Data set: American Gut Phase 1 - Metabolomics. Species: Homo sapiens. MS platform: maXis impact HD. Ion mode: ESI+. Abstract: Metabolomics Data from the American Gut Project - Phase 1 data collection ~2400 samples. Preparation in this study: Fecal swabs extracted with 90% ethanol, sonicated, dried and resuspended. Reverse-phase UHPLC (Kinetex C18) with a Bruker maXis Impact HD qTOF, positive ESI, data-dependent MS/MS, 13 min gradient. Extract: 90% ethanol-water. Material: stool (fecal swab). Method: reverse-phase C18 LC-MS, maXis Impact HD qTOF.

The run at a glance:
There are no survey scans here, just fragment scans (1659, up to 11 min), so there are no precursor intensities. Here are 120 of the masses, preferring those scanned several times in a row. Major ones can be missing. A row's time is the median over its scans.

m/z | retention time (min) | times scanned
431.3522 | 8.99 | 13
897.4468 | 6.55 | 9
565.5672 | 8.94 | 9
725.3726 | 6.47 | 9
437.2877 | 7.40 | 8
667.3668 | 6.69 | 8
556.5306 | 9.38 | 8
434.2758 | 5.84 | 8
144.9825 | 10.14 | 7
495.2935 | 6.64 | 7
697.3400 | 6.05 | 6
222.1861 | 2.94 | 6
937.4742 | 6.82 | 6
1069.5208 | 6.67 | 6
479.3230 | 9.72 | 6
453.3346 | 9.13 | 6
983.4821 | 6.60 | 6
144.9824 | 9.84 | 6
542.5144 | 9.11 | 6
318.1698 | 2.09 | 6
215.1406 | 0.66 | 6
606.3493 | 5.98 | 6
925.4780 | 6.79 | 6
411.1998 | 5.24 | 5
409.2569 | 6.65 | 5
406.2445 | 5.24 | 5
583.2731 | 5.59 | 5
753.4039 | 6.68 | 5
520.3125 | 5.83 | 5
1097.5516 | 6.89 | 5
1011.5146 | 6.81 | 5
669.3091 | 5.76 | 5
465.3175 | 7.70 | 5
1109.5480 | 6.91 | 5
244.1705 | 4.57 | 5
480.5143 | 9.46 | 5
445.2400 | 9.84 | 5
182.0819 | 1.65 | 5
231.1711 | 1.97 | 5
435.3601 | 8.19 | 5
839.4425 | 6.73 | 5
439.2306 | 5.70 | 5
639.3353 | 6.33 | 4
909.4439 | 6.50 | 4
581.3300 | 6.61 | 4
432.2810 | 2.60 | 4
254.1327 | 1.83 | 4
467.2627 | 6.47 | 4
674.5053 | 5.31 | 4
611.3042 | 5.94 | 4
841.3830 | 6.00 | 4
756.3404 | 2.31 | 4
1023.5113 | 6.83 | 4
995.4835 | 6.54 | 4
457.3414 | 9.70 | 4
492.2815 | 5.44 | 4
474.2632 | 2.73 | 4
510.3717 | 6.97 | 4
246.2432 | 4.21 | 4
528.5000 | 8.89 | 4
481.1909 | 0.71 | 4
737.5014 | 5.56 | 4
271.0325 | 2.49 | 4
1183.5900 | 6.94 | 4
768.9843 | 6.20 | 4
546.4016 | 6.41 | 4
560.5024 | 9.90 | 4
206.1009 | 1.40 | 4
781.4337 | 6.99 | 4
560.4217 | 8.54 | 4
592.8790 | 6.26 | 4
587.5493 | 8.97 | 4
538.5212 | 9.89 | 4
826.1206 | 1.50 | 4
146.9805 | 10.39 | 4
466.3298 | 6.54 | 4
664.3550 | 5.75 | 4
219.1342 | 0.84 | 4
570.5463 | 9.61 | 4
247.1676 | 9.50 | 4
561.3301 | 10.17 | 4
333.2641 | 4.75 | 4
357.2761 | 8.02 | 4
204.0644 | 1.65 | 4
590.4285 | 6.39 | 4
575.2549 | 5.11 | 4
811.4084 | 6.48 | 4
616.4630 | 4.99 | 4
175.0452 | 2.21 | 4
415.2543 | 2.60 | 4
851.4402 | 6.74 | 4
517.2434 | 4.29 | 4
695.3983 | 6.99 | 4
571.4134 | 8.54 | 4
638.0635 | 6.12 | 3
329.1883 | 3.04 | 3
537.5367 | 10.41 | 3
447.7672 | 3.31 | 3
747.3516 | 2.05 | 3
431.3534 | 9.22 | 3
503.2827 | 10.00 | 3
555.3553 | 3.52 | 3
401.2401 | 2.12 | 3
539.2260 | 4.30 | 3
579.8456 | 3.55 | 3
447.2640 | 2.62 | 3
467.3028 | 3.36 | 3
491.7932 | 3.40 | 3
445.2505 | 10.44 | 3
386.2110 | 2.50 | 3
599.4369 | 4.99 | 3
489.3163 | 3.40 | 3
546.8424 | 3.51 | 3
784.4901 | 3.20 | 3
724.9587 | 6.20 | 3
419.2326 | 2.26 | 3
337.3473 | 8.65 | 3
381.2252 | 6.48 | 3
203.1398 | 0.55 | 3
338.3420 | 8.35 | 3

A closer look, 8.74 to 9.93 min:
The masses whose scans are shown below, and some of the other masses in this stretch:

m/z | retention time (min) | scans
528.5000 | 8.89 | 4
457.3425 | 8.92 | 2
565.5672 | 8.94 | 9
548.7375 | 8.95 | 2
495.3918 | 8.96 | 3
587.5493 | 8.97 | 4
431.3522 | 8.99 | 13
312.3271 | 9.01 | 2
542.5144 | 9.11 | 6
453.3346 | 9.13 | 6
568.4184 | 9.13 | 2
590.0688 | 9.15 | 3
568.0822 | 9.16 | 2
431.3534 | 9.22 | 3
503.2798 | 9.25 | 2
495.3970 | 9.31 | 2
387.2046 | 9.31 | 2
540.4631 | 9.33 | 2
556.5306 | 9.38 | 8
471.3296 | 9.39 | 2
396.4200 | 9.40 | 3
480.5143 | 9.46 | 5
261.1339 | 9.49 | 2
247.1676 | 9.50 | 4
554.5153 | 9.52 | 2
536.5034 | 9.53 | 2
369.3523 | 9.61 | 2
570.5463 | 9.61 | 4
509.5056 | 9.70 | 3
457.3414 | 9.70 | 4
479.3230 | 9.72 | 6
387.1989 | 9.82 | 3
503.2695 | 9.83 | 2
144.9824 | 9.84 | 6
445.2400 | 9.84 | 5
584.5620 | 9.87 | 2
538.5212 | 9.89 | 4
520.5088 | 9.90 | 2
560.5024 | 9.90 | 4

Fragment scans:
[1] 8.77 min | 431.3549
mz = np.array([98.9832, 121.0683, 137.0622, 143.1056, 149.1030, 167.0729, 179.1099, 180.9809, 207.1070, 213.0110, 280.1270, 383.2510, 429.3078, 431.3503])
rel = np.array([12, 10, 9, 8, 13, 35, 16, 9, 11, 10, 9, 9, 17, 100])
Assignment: Tentative composition C28H47O3+. This scan alone may not settle the call.

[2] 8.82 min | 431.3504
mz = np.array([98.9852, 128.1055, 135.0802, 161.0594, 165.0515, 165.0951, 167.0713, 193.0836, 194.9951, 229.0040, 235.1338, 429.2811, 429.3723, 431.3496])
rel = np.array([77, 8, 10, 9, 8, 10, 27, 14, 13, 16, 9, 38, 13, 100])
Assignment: Tentative composition C28H47O3+. This scan alone may not settle the call. Some main peaks are unassigned, so the spectrum may be mixed.

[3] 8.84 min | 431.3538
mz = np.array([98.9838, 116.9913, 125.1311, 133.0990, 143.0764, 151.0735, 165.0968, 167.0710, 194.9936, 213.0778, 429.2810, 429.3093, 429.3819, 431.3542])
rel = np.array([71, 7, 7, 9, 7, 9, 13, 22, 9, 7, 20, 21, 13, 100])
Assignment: Tentative composition C28H47O3+. This scan alone may not settle the call.

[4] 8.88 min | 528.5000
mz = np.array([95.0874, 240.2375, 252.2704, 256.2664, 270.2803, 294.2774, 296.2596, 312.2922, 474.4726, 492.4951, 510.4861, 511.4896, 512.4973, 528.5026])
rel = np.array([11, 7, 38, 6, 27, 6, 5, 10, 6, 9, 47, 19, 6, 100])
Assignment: No confident formula. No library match.

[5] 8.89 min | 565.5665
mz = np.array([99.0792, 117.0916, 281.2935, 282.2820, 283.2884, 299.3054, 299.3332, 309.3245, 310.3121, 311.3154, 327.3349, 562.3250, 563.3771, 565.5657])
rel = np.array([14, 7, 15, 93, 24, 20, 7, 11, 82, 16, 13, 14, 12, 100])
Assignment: Tentative composition C36H73N2O2+.

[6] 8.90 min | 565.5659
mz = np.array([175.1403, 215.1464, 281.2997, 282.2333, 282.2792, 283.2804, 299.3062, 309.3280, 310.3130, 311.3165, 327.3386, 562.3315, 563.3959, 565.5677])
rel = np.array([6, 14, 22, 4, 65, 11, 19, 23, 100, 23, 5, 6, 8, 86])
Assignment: Composition C36H73N2O2+; not identified further. This scan alone may not settle the call.

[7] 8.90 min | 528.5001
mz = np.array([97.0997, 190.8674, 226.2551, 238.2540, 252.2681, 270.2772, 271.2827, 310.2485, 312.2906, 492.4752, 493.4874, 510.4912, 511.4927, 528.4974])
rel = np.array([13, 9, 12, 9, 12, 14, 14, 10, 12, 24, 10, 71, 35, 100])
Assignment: Likely formula C32H65NO4 ([M+H]+, ion C32H66NO4+).

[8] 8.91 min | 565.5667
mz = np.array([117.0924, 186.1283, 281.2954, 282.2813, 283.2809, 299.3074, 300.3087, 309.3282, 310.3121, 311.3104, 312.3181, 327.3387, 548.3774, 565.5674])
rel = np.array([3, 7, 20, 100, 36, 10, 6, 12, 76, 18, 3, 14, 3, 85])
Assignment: Composition C36H73N2O2+; not identified further. This scan alone may not settle the call.

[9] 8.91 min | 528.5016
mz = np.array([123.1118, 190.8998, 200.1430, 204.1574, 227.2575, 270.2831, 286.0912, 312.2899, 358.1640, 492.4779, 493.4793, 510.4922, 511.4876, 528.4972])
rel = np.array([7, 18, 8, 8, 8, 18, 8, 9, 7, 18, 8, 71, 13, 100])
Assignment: Composition C32H66NO4+; not identified further. This scan alone may not settle the call.

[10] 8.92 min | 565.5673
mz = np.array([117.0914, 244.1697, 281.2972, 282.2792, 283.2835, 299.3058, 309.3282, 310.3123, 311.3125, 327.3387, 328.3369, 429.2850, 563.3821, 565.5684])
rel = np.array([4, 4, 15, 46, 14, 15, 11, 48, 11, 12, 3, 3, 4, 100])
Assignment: Composition C36H73N2O2+; not identified further. This scan alone may not settle the call.

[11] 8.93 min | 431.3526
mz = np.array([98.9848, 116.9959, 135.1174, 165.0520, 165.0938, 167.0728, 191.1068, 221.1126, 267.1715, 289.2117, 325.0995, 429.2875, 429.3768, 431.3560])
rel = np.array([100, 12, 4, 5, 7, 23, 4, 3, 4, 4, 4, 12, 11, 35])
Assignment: Tentative composition C28H47O3+. This scan alone may not settle the call. Some main peaks are unassigned, so the spectrum may be mixed.

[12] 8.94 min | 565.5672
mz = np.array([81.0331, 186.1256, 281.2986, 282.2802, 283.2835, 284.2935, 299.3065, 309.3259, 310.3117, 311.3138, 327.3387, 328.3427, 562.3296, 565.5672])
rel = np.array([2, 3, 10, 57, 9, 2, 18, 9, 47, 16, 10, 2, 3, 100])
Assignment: [M+H]+ of C36H72N2O2; probably N-[2-(hexadecanoylamino)ethyl]octadecanamide, CCCCCCCCCCCCCCCCCC(=O)NCCNC(=O)CCCCCCCCCCCCCCC or a near isomer. Estimated probability 0.72.
Peak assignments:
565.5672: C36H73N2O2+ precursor
310.3117: C20H40NO+
309.3259: C20H41N2+
299.3065: C18H39N2O+
284.2935: C18H38NO+
282.2802: C18H36NO+

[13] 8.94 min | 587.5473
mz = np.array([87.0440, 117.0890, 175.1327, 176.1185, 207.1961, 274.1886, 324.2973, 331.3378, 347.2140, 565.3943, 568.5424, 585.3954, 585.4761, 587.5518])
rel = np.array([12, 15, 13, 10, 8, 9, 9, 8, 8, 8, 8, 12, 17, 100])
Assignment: Elutes with scan 12, and together they fit one molecule, C36H72N2O2, as [M+H]+ there and [M+Na]+ here. So this ion is probably C36H72N2NaO2+.

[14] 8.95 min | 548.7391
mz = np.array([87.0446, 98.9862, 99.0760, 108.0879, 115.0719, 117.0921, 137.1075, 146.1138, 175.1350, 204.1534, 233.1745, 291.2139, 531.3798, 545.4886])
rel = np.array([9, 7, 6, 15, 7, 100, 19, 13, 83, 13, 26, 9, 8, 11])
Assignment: By mass alone: 137.1075 C8H13N2+, 87.0446 C4H7O2+. No confident formula. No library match.

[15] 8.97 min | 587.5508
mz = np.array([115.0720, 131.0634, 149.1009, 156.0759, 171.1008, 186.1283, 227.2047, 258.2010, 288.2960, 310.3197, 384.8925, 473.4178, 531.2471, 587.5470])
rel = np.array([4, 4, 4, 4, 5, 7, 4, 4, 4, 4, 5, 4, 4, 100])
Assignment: Comes out with scan 12, and the two masses fit one molecule, C36H72N2O2, as [M+H]+ there and [M+Na]+ here. So this ion is probably C36H72N2NaO2+.

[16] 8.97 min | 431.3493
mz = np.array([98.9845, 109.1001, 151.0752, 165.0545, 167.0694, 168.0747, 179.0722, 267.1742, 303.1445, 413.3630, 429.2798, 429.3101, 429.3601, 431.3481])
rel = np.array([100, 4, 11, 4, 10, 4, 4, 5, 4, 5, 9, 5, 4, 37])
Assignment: Tentative composition C28H47O3+. This scan alone may not settle the call. Some main peaks are unassigned, so the spectrum may be mixed.

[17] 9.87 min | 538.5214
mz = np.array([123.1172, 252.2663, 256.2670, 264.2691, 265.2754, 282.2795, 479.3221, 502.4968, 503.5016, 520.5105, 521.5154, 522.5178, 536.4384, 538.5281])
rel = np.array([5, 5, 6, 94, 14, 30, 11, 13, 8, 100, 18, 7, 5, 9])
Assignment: The fragments point to ceramide: Cer 18:1;O2/16:0, C34H67NO3, [M+H]+.
Peak assignments:
520.5105: C34H66NO2+ (loss of H2O)
502.4968: C34H64NO+ (loss of 2 H2O)
282.2795: C18H36NO+
264.2691: C18H34N+
123.1172: C9H15+

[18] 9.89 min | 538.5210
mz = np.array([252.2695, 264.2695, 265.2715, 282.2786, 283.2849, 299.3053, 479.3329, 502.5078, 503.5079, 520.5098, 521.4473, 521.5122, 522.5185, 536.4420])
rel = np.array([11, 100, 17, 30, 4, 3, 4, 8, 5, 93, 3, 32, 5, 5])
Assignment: ceramide; Cer 18:1;O2/16:0; C34H67NO3; [M+H]+. Double-bond positions are not determined.
Peak assignments:
520.5098: C34H66NO2+ (loss of H2O)
282.2786: C18H36NO+
264.2695: C18H34N+
252.2695: C17H34N+

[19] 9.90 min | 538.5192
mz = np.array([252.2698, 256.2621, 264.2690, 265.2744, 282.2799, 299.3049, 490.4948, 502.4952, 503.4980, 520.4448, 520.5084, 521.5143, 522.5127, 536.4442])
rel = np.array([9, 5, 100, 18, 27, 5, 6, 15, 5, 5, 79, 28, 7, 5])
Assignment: Fragments are those of a ceramide. Mass fits Cer 18:1;O2/16:0, C34H67NO3, as [M+H]+.
Peak assignments:
520.5084: C34H66NO2+ (loss of H2O)
502.4952: C34H64NO+ (loss of 2 H2O)
490.4948: C33H64NO+ (loss of CH4O2)
282.2799: C18H36NO+
264.2690: C18H34N+
256.2621: C16H34NO+

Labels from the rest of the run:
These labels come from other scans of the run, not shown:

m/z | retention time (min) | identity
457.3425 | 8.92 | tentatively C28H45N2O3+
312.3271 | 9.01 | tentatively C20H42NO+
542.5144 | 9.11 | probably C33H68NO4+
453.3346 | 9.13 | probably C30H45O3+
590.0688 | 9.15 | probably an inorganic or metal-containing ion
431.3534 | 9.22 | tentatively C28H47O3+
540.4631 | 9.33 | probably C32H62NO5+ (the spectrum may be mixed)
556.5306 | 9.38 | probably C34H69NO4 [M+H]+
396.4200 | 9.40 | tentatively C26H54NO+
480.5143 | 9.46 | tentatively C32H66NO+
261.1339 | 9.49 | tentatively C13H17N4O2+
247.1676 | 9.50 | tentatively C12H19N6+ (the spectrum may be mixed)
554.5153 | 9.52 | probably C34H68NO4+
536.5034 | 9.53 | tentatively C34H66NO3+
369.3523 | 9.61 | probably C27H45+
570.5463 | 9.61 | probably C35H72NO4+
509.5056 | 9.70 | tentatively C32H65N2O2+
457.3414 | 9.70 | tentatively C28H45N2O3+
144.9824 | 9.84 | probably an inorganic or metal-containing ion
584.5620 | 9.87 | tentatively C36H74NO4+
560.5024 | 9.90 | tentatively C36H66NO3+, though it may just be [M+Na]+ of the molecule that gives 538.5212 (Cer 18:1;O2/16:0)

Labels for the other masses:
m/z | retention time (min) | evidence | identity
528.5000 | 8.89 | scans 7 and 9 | probably C32H65NO4 [M+H]+
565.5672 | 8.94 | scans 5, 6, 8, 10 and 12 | likely N-[2-(hexadecanoylamino)ethyl]octadecanamide or an isomer, C36H72N2O2 [M+H]+, usually a lab contaminant
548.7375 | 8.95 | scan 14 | not assigned
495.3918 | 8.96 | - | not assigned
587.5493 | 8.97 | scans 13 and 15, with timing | probably [M+Na]+ of the molecule that gives 565.5672 (likely N-[2-(hexadecanoylamino)ethyl]octadecanamide or an isomer), usually a lab contaminant
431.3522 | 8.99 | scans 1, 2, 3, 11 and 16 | tentatively C28H47O3+
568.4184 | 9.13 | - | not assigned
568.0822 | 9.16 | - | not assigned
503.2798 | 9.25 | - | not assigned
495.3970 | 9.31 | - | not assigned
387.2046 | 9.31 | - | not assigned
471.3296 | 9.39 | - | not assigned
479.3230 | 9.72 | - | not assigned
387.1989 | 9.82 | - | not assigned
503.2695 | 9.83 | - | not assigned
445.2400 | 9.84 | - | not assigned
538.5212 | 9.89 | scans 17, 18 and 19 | Cer 18:1;O2/16:0, C34H67NO3 [M+H]+
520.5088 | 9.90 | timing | probably [M+H-H2O]+ of the molecule that gives 538.5212 (Cer 18:1;O2/16:0)

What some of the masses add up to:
- At 8.94 min, 2 masses probably come from one molecule, likely N-[2-(hexadecanoylamino)ethyl]octadecanamide or an isomer (C36H72N2O2), usually a lab contaminant: 565.5672 [M+H]+ and 587.5493 [M+Na]+.
- At 9.89 min, 2 masses probably come from one molecule, Cer 18:1;O2/16:0 (C34H67NO3): 538.5212 [M+H]+ and 520.5088 [M+H-H2O]+.